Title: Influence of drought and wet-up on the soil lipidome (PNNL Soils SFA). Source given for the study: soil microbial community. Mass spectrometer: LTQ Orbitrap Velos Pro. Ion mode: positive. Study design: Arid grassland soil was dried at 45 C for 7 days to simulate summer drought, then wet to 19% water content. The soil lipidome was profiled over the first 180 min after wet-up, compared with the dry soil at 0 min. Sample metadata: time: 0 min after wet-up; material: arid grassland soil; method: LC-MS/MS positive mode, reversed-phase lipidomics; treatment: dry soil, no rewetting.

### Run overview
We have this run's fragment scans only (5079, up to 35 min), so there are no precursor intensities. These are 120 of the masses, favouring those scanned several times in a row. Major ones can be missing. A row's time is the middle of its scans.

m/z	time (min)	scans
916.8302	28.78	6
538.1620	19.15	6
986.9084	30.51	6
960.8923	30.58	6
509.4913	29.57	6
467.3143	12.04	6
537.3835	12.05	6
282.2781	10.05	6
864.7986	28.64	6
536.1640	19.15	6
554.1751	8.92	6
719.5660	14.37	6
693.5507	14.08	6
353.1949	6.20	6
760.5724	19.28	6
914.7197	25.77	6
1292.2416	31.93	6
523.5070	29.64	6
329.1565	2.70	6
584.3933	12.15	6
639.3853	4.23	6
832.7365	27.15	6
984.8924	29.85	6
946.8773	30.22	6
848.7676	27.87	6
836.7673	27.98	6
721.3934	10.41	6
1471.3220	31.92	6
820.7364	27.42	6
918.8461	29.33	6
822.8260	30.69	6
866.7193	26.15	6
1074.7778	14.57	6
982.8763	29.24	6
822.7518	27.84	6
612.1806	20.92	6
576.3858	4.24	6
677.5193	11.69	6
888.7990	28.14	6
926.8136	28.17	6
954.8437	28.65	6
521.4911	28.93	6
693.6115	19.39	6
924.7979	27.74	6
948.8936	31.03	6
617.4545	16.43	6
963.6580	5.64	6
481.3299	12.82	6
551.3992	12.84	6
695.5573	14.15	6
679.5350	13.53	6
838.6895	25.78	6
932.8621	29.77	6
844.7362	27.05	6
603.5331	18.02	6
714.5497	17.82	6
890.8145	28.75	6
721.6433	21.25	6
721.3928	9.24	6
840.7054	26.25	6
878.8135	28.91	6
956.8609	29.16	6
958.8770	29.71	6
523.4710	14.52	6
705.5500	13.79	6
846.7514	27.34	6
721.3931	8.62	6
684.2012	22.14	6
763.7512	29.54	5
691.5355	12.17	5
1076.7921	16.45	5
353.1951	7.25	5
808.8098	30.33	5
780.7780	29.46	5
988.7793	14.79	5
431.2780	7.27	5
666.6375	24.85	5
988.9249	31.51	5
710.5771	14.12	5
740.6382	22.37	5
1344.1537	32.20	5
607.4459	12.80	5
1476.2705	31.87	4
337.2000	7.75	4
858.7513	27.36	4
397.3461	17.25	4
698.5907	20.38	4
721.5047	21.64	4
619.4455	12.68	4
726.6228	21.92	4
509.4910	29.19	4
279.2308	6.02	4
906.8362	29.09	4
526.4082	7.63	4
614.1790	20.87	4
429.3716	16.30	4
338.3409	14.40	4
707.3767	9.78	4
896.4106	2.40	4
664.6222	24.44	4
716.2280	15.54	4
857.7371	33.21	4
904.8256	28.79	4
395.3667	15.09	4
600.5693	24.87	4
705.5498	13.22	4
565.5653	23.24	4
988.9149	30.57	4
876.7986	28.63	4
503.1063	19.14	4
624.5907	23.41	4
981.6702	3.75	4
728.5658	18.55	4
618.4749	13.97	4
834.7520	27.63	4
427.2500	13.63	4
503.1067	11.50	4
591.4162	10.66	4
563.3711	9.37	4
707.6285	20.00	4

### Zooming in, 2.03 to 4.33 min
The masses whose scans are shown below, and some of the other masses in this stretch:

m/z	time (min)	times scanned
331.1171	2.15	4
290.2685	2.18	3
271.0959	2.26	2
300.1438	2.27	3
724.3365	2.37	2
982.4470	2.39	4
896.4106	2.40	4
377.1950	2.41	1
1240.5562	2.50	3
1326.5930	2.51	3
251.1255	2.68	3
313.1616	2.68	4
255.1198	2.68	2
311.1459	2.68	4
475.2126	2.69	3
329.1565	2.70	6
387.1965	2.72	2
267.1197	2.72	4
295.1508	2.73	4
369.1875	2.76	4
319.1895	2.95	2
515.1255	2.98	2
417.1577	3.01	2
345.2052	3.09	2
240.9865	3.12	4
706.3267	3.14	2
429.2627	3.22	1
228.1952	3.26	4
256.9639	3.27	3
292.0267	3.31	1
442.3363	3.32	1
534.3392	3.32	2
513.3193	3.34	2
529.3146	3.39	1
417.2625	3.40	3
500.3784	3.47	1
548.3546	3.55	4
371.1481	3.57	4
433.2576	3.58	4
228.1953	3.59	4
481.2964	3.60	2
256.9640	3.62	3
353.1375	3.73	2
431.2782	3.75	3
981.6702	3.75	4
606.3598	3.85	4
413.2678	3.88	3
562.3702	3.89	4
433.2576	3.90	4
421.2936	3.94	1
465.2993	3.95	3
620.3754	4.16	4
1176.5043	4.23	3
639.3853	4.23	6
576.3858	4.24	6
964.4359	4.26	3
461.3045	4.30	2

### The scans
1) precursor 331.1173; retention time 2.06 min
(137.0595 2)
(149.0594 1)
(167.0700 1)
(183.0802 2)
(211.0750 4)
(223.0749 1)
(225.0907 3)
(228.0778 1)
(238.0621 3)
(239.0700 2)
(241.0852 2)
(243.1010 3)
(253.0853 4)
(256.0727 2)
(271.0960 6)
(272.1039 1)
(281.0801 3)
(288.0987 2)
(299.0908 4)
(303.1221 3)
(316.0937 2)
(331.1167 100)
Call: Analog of 3,4,6-trimethoxyphenanthrene-2,7-diol (COc1cc2c(ccc3cc(O)c(OC)c(OC)c32)cc1O); mass difference +30.0106, +CH2O. That gives C18H18O6 ([M+H]+). The link is tentative.
Fragment ions:
- 331.1167 C18H19O6+ precursor
- 316.0937 C17H16O6+•
- 303.1221 C17H19O5+
- 299.0908 C17H15O5+
- 288.0987 C16H16O5+•
- 272.1039 C16H16O4+•
- 271.0960 C16H15O4+
- 256.0727 C15H12O4+•
- 253.0853 C16H13O3+
- 243.1010 C15H15O3+
- 241.0852 C15H13O3+
- 239.0700 C15H11O3+
- 228.0778 C14H12O3+•
- 225.0907 C15H13O2+
- 223.0749 C15H11O2+
- 211.0750 C14H11O2+
- 183.0802 C13H11O+

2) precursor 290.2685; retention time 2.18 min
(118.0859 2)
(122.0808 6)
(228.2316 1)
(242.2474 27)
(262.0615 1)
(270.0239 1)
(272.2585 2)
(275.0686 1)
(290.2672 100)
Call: C16H36NO3+; most likely C16H35NO3 as [M+H]+. No structure assigned. Class: Organonitrogen compounds.
Fragment ions:
- 290.2672 C16H36NO3+ precursor
- 272.2585 C16H34NO2+
- 242.2474 C15H32NO+
- 122.0808 C4H12NO3+
- 118.0859 C5H12NO2+
Ranked candidates for C16H35NO3 [M+H]+:
- N,N-bis(2-hydroxyethyl)dodecan-1-amine oxide, CCCCCCCCCCCC[N+]([O-])(CCO)CCO (0.46)
- not listed (0.54)

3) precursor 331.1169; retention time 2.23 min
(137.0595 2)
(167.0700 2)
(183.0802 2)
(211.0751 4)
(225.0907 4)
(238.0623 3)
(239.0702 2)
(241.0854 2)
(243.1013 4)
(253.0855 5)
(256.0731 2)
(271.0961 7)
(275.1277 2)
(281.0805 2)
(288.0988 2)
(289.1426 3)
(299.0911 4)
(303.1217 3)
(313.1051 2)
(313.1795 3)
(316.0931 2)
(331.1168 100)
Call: C18H19O6+; most likely C18H18O6 as [M+H]+. No structure assigned.
Fragment ions:
- 331.1168 C18H19O6+ precursor
- 316.0931 C17H16O6+•
- 313.1051 C18H17O5+
- 303.1217 C17H19O5+
- 299.0911 C17H15O5+
- 288.0988 C16H16O5+•
- 281.0805 C17H13O4+
- 275.1277 C16H19O4+
- 271.0961 C16H15O4+
- 256.0731 C15H12O4+•
- 253.0855 C16H13O3+
- 243.1013 C15H15O3+
- 241.0854 C15H13O3+
- 239.0702 C15H11O3+
- 238.0623 C15H10O3+•
- 225.0907 C15H13O2+
- 211.0751 C14H11O2+
- 183.0802 C13H11O+
- 167.0700 C9H11O3+
- 137.0595 C8H9O2+
Ranked candidates for C18H18O6 [M+H]+:
- COc1cc(C(C=O)=Cc2cc(OC)c(O)c(OC)c2)ccc1O (in silico) (0.11)
- COc1cc(C#Cc2cc(OC)c(O)c(OC)c2)cc(OC)c1O (0.04)
- not listed (0.85)

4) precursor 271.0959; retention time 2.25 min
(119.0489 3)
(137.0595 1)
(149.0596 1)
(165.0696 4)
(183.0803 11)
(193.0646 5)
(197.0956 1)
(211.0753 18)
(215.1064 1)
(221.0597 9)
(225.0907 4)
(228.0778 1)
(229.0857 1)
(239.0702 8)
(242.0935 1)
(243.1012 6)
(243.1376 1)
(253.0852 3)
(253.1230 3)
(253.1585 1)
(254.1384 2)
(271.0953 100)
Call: Ion formula C16H15O4+; adduct and structure open.
Fragment ions:
- 271.0953 C16H15O4+ precursor
- 253.0852 C16H13O3+
- 243.1012 C15H15O3+
- 239.0702 C15H11O3+
- 229.0857 C14H13O3+
- 225.0907 C15H13O2+
- 221.0597 C15H9O2+
- 215.1064 C14H15O2+
- 211.0753 C14H11O2+
- 197.0956 C14H13O+
- 193.0646 C14H9O+
- 183.0803 C13H11O+
- 165.0696 C13H9+
- 149.0596 C9H9O2+
- 137.0595 C8H9O2+
- 119.0489 C8H7O+

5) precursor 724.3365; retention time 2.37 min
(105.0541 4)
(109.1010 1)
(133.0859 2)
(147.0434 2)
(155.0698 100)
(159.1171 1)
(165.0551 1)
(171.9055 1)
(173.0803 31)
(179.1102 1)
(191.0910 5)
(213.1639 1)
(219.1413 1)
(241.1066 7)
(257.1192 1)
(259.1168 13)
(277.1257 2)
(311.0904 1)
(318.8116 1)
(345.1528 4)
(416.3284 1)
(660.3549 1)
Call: C32H54NO17+; most likely C32H50O17 as [M+NH4]+. No structure assigned.
Fragment ions:
- 259.1168 C12H19O6+
- 241.1066 C12H17O5+
- 191.0910 C8H15O5+
- 173.0803 C8H13O4+
- 155.0698 C8H11O3+
- 105.0541 C4H9O3+
Ranked candidates for C32H50O17 [M+NH4]+:
- CC(O)CC(=O)OC(C)CC(=O)OC(C)CC(=O)OC(C)CC(=O)OC(C)CC(=O)OC(C)CC(=O)OC(C)CC(=O)OC(C)CC(=O)O (in silico) (0.24)
- not listed (0.76)

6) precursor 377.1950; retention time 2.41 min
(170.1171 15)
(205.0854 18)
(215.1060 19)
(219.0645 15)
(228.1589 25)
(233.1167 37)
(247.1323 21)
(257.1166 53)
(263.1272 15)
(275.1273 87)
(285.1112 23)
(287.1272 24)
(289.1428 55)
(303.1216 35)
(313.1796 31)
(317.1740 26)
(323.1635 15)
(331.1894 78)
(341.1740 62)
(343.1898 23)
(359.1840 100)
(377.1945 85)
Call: Ion formula C21H29O6+; adduct and structure open.
Fragment ions:
- 377.1945 C21H29O6+ precursor
- 359.1840 C21H27O5+
- 341.1740 C21H25O4+
- 331.1894 C20H27O4+
- 323.1635 C21H23O3+
- 317.1740 C19H25O4+
- 313.1796 C20H25O3+
- 303.1216 C17H19O5+
- 289.1428 C17H21O4+
- 287.1272 C17H19O4+
- 275.1273 C16H19O4+
- 263.1272 C15H19O4+
- 257.1166 C16H17O3+
- 247.1323 C15H19O3+
- 233.1167 C14H17O3+
- 219.0645 C12H11O4+
- 215.1060 C14H15O2+
- 205.0854 C12H13O3+

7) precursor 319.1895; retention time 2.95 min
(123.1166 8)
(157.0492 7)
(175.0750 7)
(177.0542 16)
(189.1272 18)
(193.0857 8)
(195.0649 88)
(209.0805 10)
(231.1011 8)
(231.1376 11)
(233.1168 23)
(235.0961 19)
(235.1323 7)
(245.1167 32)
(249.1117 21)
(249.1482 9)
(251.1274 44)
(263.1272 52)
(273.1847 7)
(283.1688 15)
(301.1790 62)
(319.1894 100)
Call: Ion formula C19H27O4+; adduct and structure open.
Fragment ions:
- 319.1894 C19H27O4+ precursor
- 301.1790 C19H25O3+
- 283.1688 C19H23O2+
- 273.1847 C18H25O2+
- 263.1272 C15H19O4+
- 251.1274 C14H19O4+
- 249.1482 C15H21O3+
- 249.1117 C14H17O4+
- 245.1167 C15H17O3+
- 235.1323 C14H19O3+
- 235.0961 C13H15O4+
- 233.1168 C14H17O3+
- 231.1376 C15H19O2+
- 231.1011 C14H15O3+
- 209.0805 C11H13O4+
- 195.0649 C10H11O4+
- 193.0857 C11H13O3+
- 189.1272 C13H17O+
- 177.0542 C10H9O3+
- 175.0750 C11H11O2+
- 157.0492 C7H9O4+
- 123.1166 C9H15+

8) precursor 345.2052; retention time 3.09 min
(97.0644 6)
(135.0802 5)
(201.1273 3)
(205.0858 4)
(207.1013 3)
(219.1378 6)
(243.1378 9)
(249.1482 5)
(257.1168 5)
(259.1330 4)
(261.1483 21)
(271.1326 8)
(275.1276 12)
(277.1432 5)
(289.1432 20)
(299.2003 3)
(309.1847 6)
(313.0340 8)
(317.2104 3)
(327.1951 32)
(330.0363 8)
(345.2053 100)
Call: Ion formula C21H29O4+; adduct and structure open.
Fragment ions:
- 345.2053 C21H29O4+ precursor
- 327.1951 C21H27O3+
- 317.2104 C20H29O3+
- 309.1847 C21H25O2+
- 299.2003 C20H27O2+
- 289.1432 C17H21O4+
- 277.1432 C16H21O4+
- 275.1276 C16H19O4+
- 271.1326 C17H19O3+
- 261.1483 C16H21O3+
- 259.1330 C16H19O3+
- 257.1168 C16H17O3+
- 249.1482 C15H21O3+
- 243.1378 C16H19O2+
- 219.1378 C14H19O2+
- 207.1013 C12H15O3+
- 205.0858 C12H13O3+
- 201.1273 C14H17O+
- 135.0802 C9H11O+
- 97.0644 C6H9O+

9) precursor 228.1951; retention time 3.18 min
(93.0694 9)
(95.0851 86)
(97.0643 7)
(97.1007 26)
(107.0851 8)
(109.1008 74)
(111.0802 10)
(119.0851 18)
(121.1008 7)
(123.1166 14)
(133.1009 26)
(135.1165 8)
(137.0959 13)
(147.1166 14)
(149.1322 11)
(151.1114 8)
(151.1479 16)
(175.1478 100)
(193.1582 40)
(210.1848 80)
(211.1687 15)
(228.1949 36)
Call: Ion formula C13H26NO2+; adduct and structure open.
Fragment ions:
- 228.1949 C13H26NO2+ precursor
- 211.1687 C13H23O2+
- 210.1848 C13H24NO+
- 193.1582 C13H21O+
- 175.1478 C13H19+
- 151.1479 C11H19+
- 151.1114 C10H15O+
- 149.1322 C11H17+
- 147.1166 C11H15+
- 135.1165 C10H15+
- 133.1009 C10H13+
- 123.1166 C9H15+
- 121.1008 C9H13+
- 119.0851 C9H11+
- 111.0802 C7H11O+
- 109.1008 C8H13+
- 107.0851 C8H11+
- 97.1007 C7H13+
- 97.0643 C6H9O+
- 95.0851 C7H11+
- 93.0694 C7H9+

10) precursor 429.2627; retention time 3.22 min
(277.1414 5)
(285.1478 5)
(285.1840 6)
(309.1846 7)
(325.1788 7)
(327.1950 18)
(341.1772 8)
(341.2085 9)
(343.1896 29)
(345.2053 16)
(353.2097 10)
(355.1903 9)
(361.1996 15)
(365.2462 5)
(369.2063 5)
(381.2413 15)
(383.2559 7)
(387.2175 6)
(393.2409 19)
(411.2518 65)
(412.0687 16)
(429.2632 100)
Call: Ion formula C26H37O5+; adduct and structure open.
Fragment ions:
- 429.2632 C26H37O5+ precursor
- 411.2518 C26H35O4+
- 393.2409 C26H33O3+
- 383.2559 C25H35O3+
- 381.2413 C25H33O3+
- 369.2063 C23H29O4+
- 365.2462 C25H33O2+
- 361.1996 C21H29O5+
- 355.1903 C22H27O4+
- 353.2097 C23H29O3+
- 345.2053 C21H29O4+
- 343.1896 C21H27O4+
- 327.1950 C21H27O3+
- 325.1788 C21H25O3+
- 309.1846 C21H25O2+
- 285.1840 C19H25O2+
- 285.1478 C18H21O3+

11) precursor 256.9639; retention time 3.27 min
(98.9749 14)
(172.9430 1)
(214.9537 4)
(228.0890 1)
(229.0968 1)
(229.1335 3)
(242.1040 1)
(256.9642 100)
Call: Reads as inorganic or metal-containing ion.

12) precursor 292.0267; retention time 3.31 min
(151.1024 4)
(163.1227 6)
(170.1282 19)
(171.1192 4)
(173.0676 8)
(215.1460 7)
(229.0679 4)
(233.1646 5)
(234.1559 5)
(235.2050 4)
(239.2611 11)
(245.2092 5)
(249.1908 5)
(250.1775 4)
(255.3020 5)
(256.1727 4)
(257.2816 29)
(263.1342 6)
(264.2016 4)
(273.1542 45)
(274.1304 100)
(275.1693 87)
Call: Formula: undetermined. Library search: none.

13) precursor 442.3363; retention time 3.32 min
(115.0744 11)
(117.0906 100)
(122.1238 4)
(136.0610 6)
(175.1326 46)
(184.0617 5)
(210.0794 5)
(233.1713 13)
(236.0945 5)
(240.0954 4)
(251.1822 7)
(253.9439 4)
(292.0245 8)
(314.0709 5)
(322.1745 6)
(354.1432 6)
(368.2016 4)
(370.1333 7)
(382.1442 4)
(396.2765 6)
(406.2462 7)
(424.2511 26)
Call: Tentatively PPG (7), CC(O)COC(C)COC(C)COC(C)COC(C)COC(C)COC(C)CO or a related isomer (C21H44O8, [M+NH4]+). A better scan would help confirm this.
Fragment ions:
- 175.1326 C9H19O3+
- 117.0906 C6H13O2+
- 115.0744 C6H11O2+
Ranked candidates for C21H44O8 [M+NH4]+:
- PPG (7), CC(O)COC(C)COC(C)COC(C)COC(C)COC(C)COC(C)CO (0.28)
- not listed (0.72)

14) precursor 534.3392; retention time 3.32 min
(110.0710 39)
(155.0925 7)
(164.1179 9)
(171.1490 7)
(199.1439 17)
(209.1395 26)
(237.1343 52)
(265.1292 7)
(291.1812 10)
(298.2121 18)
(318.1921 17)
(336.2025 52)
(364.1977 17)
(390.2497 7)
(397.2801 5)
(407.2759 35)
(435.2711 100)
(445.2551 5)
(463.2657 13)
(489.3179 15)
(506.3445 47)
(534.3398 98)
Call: C26H44N7O5+; most likely C26H43N7O5 as [M+H]+. No structure assigned.
Fragment ions:
- 534.3398 C26H44N7O5+ precursor
- 506.3445 C25H44N7O4+
- 489.3179 C25H41N6O4+
- 463.2657 C22H35N6O5+
- 445.2551 C22H33N6O4+
- 435.2711 C21H35N6O4+
- 407.2759 C20H35N6O3+
- 397.2801 C20H37N4O4+
- 390.2497 C20H32N5O3+
- 364.1977 C17H26N5O4+
- 336.2025 C16H26N5O3+
- 318.1921 C16H24N5O2+
- 298.2121 C15H28N3O3+
- 291.1812 C15H23N4O2+
- 265.1292 C12H17N4O3+
- 237.1343 C11H17N4O2+
- 209.1395 C10H17N4O+
- 199.1439 C10H19N2O2+
- 171.1490 C9H19N2O+
- 164.1179 C9H14N3+
- 155.0925 C6H11N4O+
- 110.0710 C5H8N3+
Ranked candidates for C26H43N7O5 [M+H]+:
- CC(C)C1NC(=O)C(Cc2cnc[nH]2)NC(=O)C(C(C)C)NC(=O)C(C(C)C)NC(=O)C(C(C)C)NC1=O (in silico) (0.22)
- not listed (0.78)

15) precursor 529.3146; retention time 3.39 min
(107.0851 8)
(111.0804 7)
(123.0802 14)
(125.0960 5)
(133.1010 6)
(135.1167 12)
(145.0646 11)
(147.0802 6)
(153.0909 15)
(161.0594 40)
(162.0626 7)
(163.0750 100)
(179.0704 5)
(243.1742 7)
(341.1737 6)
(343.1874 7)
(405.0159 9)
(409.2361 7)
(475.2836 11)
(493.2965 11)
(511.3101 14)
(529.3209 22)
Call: Ion formula probably C31H45O7+. A better scan would help confirm this.
Fragment ions:
- 529.3209 C31H45O7+ precursor
- 475.2836 C31H39O4+
- 409.2361 C26H33O4+
- 341.1737 C21H25O4+
- 243.1742 C17H23O+
- 179.0704 C10H11O3+
- 163.0750 C10H11O2+
- 161.0594 C10H9O2+
- 153.0909 C9H13O2+
- 147.0802 C10H11O+
- 145.0646 C10H9O+
- 135.1167 C10H15+
- 133.1010 C10H13+
- 125.0960 C8H13O+
- 123.0802 C8H11O+
- 111.0804 C7H11O+
- 107.0851 C8H11+

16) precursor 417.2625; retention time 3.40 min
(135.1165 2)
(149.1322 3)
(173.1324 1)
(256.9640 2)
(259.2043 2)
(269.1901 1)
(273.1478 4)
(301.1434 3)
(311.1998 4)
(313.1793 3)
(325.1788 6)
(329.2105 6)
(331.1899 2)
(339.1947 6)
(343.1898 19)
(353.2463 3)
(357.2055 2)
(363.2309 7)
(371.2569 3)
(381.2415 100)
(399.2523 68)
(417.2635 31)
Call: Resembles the [M+H-H2O]+ spectrum of 12-Ketolithocholic acid (CC(CCC(=O)O)C1CCC2C3CCC4CC(O)CCC4(C)C3CC(=O)C12C, m/z 373.2737); the precursor differs by +CO2. That gives C25H37O5+. The formula is firmer than the structure.
Fragment ions:
- 417.2635 C25H37O5+ precursor
- 399.2523 C25H35O4+
- 381.2415 C25H33O3+
- 371.2569 C24H35O3+
- 363.2309 C25H31O2+
- 353.2463 C24H33O2+
- 329.2105 C21H29O3+
- 311.1998 C21H27O2+
- 273.1478 C17H21O3+
- 173.1324 C13H17+
- 149.1322 C11H17+

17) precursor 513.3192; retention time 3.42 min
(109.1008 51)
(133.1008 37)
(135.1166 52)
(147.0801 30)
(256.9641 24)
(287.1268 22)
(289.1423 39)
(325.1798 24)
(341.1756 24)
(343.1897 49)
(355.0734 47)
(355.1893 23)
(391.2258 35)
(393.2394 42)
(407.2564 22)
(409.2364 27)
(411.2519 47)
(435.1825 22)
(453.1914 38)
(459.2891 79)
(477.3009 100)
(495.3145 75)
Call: C31H45O6+; most likely C31H44O6 as [M+H]+. No structure assigned.
Fragment ions:
- 459.2891 C31H39O3+
- 411.2519 C26H35O4+
- 409.2364 C26H33O4+
- 407.2564 C27H35O3+
- 355.1893 C22H27O4+
- 343.1897 C21H27O4+
- 325.1798 C21H25O3+
- 289.1423 C17H21O4+
- 287.1268 C17H19O4+
- 147.0801 C10H11O+
- 135.1166 C10H15+
- 133.1008 C10H13+
- 109.1008 C8H13+

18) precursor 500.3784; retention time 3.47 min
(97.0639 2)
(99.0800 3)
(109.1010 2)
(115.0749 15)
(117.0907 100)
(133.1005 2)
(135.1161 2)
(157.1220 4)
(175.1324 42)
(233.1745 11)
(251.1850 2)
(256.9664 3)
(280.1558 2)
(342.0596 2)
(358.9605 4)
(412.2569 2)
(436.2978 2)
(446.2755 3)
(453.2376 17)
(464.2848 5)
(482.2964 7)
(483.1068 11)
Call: Likely PPG (8), CC(O)COC(C)COC(C)COC(C)COC(C)COC(C)COC(C)COC(C)CO (C24H50O9, [M+NH4]+). Class: Organooxygen compounds.
Fragment ions:
- 233.1745 C12H25O4+
- 175.1324 C9H19O3+
- 117.0907 C6H13O2+
- 115.0749 C6H11O2+
Ranked candidates for C24H50O9 [M+NH4]+:
- PPG (8), CC(O)COC(C)COC(C)COC(C)COC(C)COC(C)COC(C)COC(C)CO (0.87)
- not listed (0.13)

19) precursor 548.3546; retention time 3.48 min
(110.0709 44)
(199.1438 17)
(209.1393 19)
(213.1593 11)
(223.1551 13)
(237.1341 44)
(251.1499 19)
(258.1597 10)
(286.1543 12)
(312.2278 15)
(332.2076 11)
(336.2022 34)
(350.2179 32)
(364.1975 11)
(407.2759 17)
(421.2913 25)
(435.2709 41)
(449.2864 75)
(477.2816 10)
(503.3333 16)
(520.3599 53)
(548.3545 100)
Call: C27H46N7O5+; most likely C27H45N7O5 as [M+H]+. No structure assigned. Class: Carboxylic acids and derivatives.
Fragment ions:
- 548.3545 C27H46N7O5+ precursor
- 520.3599 C26H46N7O4+
- 503.3333 C26H43N6O4+
- 477.2816 C23H37N6O5+
- 449.2864 C22H37N6O4+
- 435.2709 C21H35N6O4+
- 421.2913 C21H37N6O3+
- 407.2759 C20H35N6O3+
- 364.1975 C17H26N5O4+
- 350.2179 C17H28N5O3+
- 336.2022 C16H26N5O3+
- 332.2076 C17H26N5O2+
- 312.2278 C16H30N3O3+
- 286.1543 C16H20N3O2+
- 258.1597 C15H20N3O+
- 251.1499 C12H19N4O2+
- 237.1341 C11H17N4O2+
- 223.1551 C11H19N4O+
- 213.1593 C11H21N2O2+
- 209.1393 C10H17N4O+
- 199.1438 C10H19N2O2+
- 110.0709 C5H8N3+

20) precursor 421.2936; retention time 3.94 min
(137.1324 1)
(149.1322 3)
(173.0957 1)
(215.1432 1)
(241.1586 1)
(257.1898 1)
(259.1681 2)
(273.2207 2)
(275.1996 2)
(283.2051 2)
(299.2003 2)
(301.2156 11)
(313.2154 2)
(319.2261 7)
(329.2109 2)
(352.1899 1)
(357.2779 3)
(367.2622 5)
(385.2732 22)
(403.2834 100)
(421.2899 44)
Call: Ion formula C25H41O5+; adduct and structure open.
Fragment ions:
- 421.2899 C25H41O5+ precursor
- 403.2834 C25H39O4+
- 385.2732 C25H37O3+
- 367.2622 C25H35O2+
- 319.2261 C20H31O3+
- 301.2156 C20H29O2+

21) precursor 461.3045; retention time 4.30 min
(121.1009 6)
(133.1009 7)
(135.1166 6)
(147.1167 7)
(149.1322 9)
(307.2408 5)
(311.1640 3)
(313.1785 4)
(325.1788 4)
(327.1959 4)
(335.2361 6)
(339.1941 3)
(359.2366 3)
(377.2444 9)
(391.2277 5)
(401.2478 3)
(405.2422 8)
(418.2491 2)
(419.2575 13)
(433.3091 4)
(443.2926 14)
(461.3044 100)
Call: Ion formula probably C31H41O3+. May be an in-source fragment.
Fragment ions:
- 461.3044 C31H41O3+ precursor
- 443.2926 C31H39O2+
- 433.3091 C30H41O2+
- 419.2575 C28H35O3+
- 418.2491 C28H34O3+•
- 405.2422 C27H33O3+
- 401.2478 C28H33O2+
- 359.2366 C26H31O+
- 339.1941 C22H27O3+
- 335.2361 C24H31O+
- 327.1959 C21H27O3+
- 325.1788 C21H25O3+
- 313.1785 C20H25O3+
- 311.1640 C20H23O3+
- 307.2408 C23H31+
- 149.1322 C11H17+
- 147.1167 C11H15+
- 135.1166 C10H15+
- 133.1009 C10H13+
- 121.1009 C9H13+

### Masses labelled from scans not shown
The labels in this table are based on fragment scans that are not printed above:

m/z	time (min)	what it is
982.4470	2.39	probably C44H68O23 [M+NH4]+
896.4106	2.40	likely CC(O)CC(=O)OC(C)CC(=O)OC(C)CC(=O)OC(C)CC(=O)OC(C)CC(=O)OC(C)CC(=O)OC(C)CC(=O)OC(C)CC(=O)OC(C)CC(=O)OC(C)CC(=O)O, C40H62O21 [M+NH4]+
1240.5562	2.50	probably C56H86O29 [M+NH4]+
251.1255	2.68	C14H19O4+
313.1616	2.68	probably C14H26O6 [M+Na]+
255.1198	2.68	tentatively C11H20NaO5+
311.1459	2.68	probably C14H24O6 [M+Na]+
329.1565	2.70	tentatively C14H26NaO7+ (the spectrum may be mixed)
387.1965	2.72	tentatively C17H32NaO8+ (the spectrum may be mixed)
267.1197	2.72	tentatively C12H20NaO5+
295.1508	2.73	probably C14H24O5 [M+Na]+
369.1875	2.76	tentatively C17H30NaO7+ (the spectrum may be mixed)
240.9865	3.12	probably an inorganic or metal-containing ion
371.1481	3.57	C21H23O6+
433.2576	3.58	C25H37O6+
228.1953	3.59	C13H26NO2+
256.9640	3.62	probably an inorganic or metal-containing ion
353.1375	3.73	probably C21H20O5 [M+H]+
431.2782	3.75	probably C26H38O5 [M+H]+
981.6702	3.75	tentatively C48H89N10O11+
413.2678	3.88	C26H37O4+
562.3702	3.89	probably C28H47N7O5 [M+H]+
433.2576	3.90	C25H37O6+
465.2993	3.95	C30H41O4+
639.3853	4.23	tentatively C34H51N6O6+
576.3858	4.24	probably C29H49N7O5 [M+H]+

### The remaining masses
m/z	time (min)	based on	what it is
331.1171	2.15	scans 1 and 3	probably C18H18O6 [M+H]+
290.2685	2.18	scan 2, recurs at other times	probably C16H35NO3 [M+H]+ (perhaps background, or a peak's tail)
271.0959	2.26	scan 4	C16H15O4+
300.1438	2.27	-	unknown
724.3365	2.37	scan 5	probably C32H50O17 [M+NH4]+
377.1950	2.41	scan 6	C21H29O6+
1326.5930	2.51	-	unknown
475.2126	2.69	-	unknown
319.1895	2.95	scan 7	C19H27O4+
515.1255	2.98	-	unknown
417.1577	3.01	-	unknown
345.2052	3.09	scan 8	C21H29O4+
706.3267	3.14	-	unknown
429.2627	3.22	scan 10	C26H37O5+
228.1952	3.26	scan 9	C13H26NO2+
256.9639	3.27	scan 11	probably an inorganic or metal-containing ion
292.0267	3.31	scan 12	unknown
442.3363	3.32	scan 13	tentatively PPG (7) or an isomer, C21H44O8 [M+NH4]+, usually a lab contaminant
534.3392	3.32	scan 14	probably C26H43N7O5 [M+H]+
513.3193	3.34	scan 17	probably C31H44O6 [M+H]+
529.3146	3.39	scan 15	tentatively C31H45O7+
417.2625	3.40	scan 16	C25H37O5+
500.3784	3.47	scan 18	likely PPG (8), C24H50O9 [M+NH4]+, usually a lab contaminant
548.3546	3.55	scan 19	probably C27H45N7O5 [M+H]+
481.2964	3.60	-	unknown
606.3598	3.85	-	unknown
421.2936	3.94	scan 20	C25H41O5+
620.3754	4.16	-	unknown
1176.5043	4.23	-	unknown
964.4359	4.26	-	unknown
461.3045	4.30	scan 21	tentatively C31H41O3+